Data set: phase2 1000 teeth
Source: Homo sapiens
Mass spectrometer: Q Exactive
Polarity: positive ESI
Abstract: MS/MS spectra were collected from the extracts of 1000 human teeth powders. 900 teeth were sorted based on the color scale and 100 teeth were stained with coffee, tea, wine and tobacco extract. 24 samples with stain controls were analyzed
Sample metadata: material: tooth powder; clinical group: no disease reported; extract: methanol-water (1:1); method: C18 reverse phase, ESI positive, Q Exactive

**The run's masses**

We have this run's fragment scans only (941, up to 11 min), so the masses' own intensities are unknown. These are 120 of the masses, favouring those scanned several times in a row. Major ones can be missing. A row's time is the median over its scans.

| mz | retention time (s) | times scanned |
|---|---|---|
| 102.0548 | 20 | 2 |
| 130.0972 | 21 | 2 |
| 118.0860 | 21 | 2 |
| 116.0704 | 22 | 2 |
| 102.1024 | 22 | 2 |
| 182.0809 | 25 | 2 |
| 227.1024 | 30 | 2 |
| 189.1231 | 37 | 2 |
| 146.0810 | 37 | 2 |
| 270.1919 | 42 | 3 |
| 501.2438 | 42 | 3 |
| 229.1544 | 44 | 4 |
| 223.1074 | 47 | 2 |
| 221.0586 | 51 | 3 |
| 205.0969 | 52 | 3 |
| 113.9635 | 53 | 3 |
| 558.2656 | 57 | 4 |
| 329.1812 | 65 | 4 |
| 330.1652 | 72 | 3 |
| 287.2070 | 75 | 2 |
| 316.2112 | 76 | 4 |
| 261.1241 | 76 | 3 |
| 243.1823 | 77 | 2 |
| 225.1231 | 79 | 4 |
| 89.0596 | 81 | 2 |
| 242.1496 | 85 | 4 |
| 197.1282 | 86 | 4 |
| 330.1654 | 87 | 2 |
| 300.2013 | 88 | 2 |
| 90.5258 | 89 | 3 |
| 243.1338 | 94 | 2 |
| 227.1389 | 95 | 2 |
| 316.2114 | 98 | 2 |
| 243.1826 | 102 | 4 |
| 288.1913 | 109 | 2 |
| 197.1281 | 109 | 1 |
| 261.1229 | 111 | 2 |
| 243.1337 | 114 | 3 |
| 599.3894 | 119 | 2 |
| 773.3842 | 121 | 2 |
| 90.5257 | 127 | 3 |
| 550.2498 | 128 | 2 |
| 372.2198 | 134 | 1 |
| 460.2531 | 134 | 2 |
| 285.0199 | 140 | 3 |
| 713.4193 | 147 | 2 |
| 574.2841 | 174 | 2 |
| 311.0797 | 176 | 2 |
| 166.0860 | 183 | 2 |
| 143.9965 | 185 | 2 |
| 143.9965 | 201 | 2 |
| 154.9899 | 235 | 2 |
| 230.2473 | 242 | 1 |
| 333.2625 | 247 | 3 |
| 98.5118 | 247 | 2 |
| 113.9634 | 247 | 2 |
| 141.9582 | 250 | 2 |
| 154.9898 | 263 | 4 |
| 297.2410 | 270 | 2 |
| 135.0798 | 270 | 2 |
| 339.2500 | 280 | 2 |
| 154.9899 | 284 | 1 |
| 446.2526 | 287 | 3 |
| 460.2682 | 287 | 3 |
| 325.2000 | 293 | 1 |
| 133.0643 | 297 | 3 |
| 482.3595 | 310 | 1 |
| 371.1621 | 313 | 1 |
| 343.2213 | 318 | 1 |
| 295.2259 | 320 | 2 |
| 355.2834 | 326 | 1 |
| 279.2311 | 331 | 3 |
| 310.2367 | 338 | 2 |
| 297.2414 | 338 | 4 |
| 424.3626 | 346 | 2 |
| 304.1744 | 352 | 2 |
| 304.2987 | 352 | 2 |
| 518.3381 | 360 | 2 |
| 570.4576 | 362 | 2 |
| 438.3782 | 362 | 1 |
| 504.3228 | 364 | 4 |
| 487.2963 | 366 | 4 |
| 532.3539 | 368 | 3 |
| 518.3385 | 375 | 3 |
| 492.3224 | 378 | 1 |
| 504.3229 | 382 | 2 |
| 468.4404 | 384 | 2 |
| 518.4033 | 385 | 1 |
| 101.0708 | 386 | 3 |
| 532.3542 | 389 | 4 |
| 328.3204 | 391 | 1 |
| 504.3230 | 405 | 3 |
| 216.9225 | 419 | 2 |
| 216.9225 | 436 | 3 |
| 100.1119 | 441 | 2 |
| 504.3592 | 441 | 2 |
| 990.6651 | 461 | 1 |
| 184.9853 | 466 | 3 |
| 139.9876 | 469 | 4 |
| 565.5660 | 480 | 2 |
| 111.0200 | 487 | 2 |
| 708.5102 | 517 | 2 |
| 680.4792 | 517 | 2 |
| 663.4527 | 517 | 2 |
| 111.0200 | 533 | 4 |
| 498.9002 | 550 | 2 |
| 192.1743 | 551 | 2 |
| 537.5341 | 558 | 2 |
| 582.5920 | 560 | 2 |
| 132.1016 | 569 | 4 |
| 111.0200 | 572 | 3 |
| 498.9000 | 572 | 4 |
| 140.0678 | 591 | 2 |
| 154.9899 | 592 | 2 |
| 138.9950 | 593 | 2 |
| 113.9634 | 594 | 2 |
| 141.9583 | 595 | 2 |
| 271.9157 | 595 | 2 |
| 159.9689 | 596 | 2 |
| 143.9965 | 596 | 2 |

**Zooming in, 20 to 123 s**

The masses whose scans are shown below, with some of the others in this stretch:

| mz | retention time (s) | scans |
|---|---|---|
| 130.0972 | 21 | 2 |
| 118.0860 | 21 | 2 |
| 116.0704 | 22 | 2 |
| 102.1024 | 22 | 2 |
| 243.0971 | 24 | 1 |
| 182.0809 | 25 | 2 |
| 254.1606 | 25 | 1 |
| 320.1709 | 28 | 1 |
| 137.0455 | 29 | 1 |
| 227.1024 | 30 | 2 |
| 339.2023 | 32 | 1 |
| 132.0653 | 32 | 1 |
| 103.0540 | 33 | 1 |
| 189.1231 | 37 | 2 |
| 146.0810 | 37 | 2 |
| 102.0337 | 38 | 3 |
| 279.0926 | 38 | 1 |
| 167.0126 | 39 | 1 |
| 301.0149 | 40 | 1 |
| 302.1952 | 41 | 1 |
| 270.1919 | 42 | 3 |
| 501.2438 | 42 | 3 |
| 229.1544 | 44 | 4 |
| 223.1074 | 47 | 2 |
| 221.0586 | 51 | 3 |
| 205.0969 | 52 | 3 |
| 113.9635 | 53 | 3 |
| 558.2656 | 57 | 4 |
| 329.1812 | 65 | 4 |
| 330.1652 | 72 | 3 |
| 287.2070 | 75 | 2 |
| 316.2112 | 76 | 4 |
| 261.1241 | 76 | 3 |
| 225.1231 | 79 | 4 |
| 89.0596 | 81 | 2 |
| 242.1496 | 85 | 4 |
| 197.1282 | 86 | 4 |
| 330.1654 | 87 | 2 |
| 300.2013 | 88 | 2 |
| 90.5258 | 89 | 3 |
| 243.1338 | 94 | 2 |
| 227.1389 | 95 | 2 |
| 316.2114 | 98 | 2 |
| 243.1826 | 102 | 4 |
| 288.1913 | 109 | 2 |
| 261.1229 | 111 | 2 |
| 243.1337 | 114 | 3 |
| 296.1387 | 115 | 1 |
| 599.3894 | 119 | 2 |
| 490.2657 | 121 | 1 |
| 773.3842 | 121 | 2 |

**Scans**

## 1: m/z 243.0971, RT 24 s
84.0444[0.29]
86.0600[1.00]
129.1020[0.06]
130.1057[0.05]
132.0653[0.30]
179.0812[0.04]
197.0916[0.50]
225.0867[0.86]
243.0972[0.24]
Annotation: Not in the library, but it fragments like PyroGlu-Pro (O=C1CCC(C(=O)N2CCCC2C(=O)O)N1) offset by +15.9949 = +O. Formula C10H14N2O5, [M+H]+. Probably an extra oxygen (hydroxylated or oxidized form); the site is not known. Treat the relationship as a lead only.
Annotated peaks:
- 84.0444 C4H6NO+
- 86.0600 C4H8NO+
- 132.0653 C5H10NO3+
- 197.0916 C9H13N2O3+
- 225.0867 C10H13N2O4+
- 243.0972 precursor

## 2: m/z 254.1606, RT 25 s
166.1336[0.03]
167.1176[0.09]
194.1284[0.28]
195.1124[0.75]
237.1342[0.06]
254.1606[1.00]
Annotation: [M+H]+ of C11H19N5O2; a weak lead is Verpacamide A, NC(N)=NCCCC1NC(=O)C2CCCN2C1=O or something close to it. Class: Carboxylic acids and derivatives.
Annotated peaks:
- 166.1336 C9H16N3+
- 167.1176 C9H15N2O+
- 194.1284 C10H16N3O+
- 195.1124 C10H15N2O2+
- 237.1342 C11H17N4O2+
- 254.1606 precursor

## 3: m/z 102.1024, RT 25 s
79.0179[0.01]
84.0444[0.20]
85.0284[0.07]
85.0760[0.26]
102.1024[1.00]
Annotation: C4H12N3+; most likely C4H11N3 as [M+H]+. No structure assigned.

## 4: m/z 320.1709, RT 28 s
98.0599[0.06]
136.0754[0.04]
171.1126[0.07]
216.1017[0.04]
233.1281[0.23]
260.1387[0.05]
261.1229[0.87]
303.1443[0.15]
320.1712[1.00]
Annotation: [M+H]+ of C15H21N5O3; a weak lead is N=C(N)NCCCC1NC(=O)C(Cc2ccc(O)cc2)NC1=O or something close to it.
Annotated peaks:
- 98.0599 C5H8NO+
- 136.0754 C8H10NO+
- 171.1126 C8H15N2O2+
- 216.1017 C13H14NO2+
- 233.1281 C13H17N2O2+
- 260.1387 C14H18N3O2+
- 261.1229 C14H17N2O3+
- 303.1443 C15H19N4O3+
- 320.1712 precursor

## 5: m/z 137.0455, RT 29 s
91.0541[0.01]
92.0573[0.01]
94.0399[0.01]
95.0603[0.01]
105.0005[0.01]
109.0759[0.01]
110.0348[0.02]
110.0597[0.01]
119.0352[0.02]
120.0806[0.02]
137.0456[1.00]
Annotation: The ion is C5H5N4O+.

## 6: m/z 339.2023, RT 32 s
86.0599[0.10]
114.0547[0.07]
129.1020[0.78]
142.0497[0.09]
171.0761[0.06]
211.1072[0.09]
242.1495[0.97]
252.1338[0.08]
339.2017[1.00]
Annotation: C16H27N4O4+; most likely C16H26N4O4 as [M+H]+. No structure assigned.
Annotated peaks:
- 86.0599 C4H8NO+
- 114.0547 C5H8NO2+
- 129.1020 C6H13N2O+
- 142.0497 C6H8NO3+
- 171.0761 C7H11N2O3+
- 211.1072 C10H15N2O3+
- 242.1495 C11H20N3O3+
- 252.1338 C12H18N3O3+
- 339.2017 precursor

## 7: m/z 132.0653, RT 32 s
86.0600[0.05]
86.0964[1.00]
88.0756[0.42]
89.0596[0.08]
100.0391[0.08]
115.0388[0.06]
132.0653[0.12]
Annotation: C5H10NO3+; most likely C5H9NO3 as [M+H]+. No structure assigned. Much of the strong signal is not assigned to this ion.

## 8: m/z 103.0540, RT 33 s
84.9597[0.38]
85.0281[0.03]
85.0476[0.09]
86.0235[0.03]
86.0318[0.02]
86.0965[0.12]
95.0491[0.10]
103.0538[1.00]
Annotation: No annotation.

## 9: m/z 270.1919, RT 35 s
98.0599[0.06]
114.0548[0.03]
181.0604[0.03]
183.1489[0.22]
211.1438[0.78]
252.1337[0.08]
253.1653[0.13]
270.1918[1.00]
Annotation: [M+H]+ of C12H23N5O2; a weak lead is cyclo(L-Leu-Arg), CC(C)CC1NC(=O)C(CCCNC(=N)N)NC1=O or something close to it. Class: Carboxylic acids and derivatives.
Structure candidates for C12H23N5O2 [M+H]+, most likely first:
- 42% cyclo(L-Leu-Arg), CC(C)CC1NC(=O)C(CCCNC(=N)N)NC1=O
- 8% CCC(C)C1NC(=O)C(CCCNC(=N)N)NC1=O (in silico)
- 50% other
Annotated peaks:
- 98.0599 C5H8NO+
- 114.0548 C5H8NO2+
- 183.1489 C10H19N2O+
- 211.1438 C11H19N2O2+
- 253.1653 C12H21N4O2+
- 270.1918 precursor

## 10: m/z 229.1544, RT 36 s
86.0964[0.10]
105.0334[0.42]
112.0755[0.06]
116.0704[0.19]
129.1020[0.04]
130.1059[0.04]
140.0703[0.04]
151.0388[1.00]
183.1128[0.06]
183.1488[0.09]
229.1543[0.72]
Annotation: C11H21N2O3+; most likely C11H20N2O3 as [M+H]+. No structure assigned.

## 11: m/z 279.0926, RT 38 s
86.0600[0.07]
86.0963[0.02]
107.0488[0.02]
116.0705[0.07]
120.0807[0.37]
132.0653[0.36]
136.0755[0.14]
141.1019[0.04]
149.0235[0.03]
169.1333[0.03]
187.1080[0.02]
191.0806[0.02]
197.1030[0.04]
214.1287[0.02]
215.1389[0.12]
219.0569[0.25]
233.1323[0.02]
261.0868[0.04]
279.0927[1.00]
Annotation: Fragments with one fitting formula: 136.0755 C8H10NO+, 120.0807 C8H10N+, 86.0600 C4H8NO+.

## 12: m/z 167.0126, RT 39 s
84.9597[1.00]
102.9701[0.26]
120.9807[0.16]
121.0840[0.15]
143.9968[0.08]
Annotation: Reads as inorganic or metal-containing ion.

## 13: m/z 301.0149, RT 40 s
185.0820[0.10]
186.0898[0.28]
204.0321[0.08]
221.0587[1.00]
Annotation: Precursor loses SO3 to 221.0587. Tentative formulas, best first: C10H10ClN4O3S+, score 0.34.

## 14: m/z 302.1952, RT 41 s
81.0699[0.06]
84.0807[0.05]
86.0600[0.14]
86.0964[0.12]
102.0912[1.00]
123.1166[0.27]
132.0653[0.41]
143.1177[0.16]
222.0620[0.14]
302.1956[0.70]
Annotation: Tentative composition C15H28NO5+.
Structure candidates for C15H27NO5 [M+H]+, most likely first:
- 17% CC1(C)CC(OC(=O)CCC(=O)O)CC(C)(C)N1CCO
- 5% CCON1C(C)(C)CC(OC(=O)CCC(=O)O)CC1(C)C
- 78% other
Annotated peaks:
- 81.0699 C6H9+
- 84.0807 C5H10N+
- 86.0600 C4H8NO+
- 86.0964 C5H12N+
- 102.0912 C5H12NO+
- 123.1166 C9H15+
- 132.0653 C5H10NO3+
- 302.1956 precursor

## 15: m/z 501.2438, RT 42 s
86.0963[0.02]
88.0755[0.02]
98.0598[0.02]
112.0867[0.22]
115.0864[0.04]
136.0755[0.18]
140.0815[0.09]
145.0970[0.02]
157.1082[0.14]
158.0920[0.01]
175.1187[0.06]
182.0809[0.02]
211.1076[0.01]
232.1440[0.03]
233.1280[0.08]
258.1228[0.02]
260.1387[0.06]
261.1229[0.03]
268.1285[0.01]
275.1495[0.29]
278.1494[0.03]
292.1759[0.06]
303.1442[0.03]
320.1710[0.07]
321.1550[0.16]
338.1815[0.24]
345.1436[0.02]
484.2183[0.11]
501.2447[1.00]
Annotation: Likely Arg-Tyr-Tyr, NC(N)=NCCCC(N)C(=O)NC(Cc1ccc(O)cc1)C(=O)NC(Cc1ccc(O)cc1)C(=O)O or a close isomer (C24H32N6O6, [M+H]+).
Annotated peaks:
- 86.0963 C5H12N+
- 88.0755 C4H10NO+
- 98.0598 C5H8NO+
- 112.0867 C5H10N3+
- 115.0864 C5H11N2O+
- 136.0755 C8H10NO+
- 140.0815 C6H10N3O+
- 145.0970 C6H13N2O2+
- 157.1082 C6H13N4O+
- 158.0920 C6H12N3O2+
- 175.1187 C6H15N4O2+
- 182.0809 C9H12NO3+
- 211.1076 C10H15N2O3+
- 232.1440 C13H18N3O+
- 233.1280 C13H17N2O2+
- 258.1228 C14H16N3O2+
- 260.1387 C14H18N3O2+
- 261.1229 C14H17N2O3+
- 268.1285 C12H18N3O4+
- 278.1494 C14H20N3O3+
- 303.1442 C15H19N4O3+
- 320.1710 C15H22N5O3+
- 321.1550 C15H21N4O4+
- 338.1815 C15H24N5O4+
- 345.1436 C18H21N2O5+
- 484.2183 C24H30N5O6+
- 501.2447 precursor

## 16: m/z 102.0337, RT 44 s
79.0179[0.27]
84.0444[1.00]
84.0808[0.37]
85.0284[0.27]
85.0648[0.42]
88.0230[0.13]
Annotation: Unassigned.

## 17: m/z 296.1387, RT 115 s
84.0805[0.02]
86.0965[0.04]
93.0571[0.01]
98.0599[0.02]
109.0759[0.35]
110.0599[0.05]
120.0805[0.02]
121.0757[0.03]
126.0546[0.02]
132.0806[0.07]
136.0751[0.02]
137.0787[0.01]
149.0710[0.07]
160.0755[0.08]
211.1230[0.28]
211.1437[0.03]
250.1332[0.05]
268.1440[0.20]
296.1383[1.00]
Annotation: C17H18N3O2+; most likely C17H17N3O2 as [M+H]+. No structure assigned. Class: Carboxylic acids and derivatives.
Structure candidates for C17H17N3O2 [M+H]+, most likely first:
- 11% O=C1NCC(=O)N(Cc2ccccn2)C1Cc1ccccc1 (in silico)
- 89% other
Annotated peaks:
- 84.0805 C5H10N+
- 86.0965 C5H12N+
- 98.0599 C5H8NO+
- 109.0759 C6H9N2+
- 110.0599 C6H8NO+
- 120.0805 C8H10N+
- 121.0757 C7H9N2+
- 126.0546 C6H8NO2+
- 132.0806 C9H10N+
- 136.0751 C8H10NO+
- 149.0710 C8H9N2O+
- 160.0755 C10H10NO+
- 211.1230 C14H15N2+
- 250.1332 C16H16N3+
- 268.1440 C16H18N3O+
- 296.1383 precursor

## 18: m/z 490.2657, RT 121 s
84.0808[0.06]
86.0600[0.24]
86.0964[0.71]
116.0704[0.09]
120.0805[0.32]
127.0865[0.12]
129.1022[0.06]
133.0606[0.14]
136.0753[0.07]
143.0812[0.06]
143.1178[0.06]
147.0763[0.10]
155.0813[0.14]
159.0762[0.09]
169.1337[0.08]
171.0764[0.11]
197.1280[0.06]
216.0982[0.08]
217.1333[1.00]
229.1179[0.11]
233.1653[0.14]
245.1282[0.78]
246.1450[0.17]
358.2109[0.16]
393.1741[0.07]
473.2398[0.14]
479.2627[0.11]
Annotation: C24H36N5O6+; most likely C24H35N5O6 as [M+H]+. No structure assigned. Class: Polypeptides.
Structure candidates for C24H35N5O6 [M+H]+, most likely first:
- 7% CC(C)CC(NC(=O)C(Cc1ccccc1)NC(=O)C1CCCN1)C(=O)NC(CC(N)=O)C(=O)O (in silico)
- 5% CCC(C)C(NC(=O)C(Cc1ccccc1)NC(=O)C1CCCN1)C(=O)NC(CC(N)=O)C(=O)O (in silico)
- 88% other
Annotated peaks:
- 84.0808 C5H10N+
- 86.0600 C4H8NO+
- 86.0964 C5H12N+
- 116.0704 C5H10NO2+
- 120.0805 C8H10N+
- 127.0865 C6H11N2O+
- 129.1022 C6H13N2O+
- 133.0606 C4H9N2O3+
- 136.0753 C8H10NO+
- 143.0812 C6H11N2O2+
- 143.1178 C7H15N2O+
- 147.0763 C5H11N2O3+
- 155.0813 C7H11N2O2+
- 159.0762 C6H11N2O3+
- 169.1337 C9H17N2O+
- 171.0764 C7H11N2O3+
- 197.1280 C10H17N2O2+
- 216.0982 C8H14N3O4+
- 217.1333 C13H17N2O+
- 229.1179 C10H17N2O4+
- 233.1653 C14H21N2O+
- 245.1282 C14H17N2O2+
- 246.1450 C10H20N3O4+
- 358.2109 C20H28N3O3+
- 473.2398 C24H33N4O6+

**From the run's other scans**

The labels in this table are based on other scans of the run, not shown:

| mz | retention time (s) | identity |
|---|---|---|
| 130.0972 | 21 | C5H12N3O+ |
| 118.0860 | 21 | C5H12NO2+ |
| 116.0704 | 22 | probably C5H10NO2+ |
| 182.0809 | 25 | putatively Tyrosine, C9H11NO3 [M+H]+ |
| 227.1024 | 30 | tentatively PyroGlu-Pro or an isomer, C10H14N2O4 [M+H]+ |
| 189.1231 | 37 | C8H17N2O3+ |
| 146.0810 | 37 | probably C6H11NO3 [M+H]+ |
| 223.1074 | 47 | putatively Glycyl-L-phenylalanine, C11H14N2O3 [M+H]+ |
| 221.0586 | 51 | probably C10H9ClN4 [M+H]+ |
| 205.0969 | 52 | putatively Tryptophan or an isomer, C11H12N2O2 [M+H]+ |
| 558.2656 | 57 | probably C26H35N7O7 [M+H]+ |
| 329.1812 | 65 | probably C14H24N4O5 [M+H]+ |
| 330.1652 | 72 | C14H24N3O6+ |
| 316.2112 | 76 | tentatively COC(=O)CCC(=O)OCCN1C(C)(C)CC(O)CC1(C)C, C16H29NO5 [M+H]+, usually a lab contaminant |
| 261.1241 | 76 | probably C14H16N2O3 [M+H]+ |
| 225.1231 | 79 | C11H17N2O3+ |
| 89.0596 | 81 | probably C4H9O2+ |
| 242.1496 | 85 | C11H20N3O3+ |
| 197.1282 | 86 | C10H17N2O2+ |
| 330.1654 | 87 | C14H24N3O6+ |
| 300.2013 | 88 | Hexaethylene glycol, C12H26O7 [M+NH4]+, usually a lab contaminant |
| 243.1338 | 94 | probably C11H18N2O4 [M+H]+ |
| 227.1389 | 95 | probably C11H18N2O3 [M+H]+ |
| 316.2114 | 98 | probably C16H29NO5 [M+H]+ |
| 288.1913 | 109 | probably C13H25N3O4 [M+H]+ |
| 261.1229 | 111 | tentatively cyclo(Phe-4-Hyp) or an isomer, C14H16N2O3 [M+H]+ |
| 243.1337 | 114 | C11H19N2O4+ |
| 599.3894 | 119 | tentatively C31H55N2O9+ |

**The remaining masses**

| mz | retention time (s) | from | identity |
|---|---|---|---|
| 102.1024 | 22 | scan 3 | probably C4H11N3 [M+H]+ |
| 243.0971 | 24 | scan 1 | probably C10H14N2O5 [M+H]+ |
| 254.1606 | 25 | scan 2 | tentatively Verpacamide A or an isomer, C11H19N5O2 [M+H]+ |
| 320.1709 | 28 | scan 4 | tentatively N=C(N)NCCCC1NC(=O)C(Cc2ccc(O)cc2)NC1=O or an isomer, C15H21N5O3 [M+H]+ |
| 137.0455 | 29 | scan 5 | probably C5H5N4O+ |
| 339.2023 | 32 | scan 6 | probably C16H26N4O4 [M+H]+ |
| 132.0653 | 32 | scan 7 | probably C5H9NO3 [M+H]+ (the spectrum may be mixed) |
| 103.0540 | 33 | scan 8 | not assigned |
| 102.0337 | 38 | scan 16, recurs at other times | not assigned (perhaps background, or a peak's tail) |
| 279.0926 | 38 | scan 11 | not assigned |
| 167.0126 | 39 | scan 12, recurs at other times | probably an inorganic or metal-containing ion (perhaps background, or a peak's tail) |
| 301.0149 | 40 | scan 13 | not assigned |
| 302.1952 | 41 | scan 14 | tentatively C15H28NO5+ |
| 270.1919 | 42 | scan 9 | tentatively cyclo(L-Leu-Arg) or an isomer, C12H23N5O2 [M+H]+ |
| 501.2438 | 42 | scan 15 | likely Arg-Tyr-Tyr or an isomer, C24H32N6O6 [M+H]+ |
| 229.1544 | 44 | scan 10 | probably C11H20N2O3 [M+H]+ |
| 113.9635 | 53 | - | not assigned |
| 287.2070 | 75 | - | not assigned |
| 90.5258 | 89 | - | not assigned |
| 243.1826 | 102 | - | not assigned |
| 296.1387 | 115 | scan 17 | probably C17H17N3O2 [M+H]+ |
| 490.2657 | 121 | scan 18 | probably C24H35N5O6 [M+H]+ |
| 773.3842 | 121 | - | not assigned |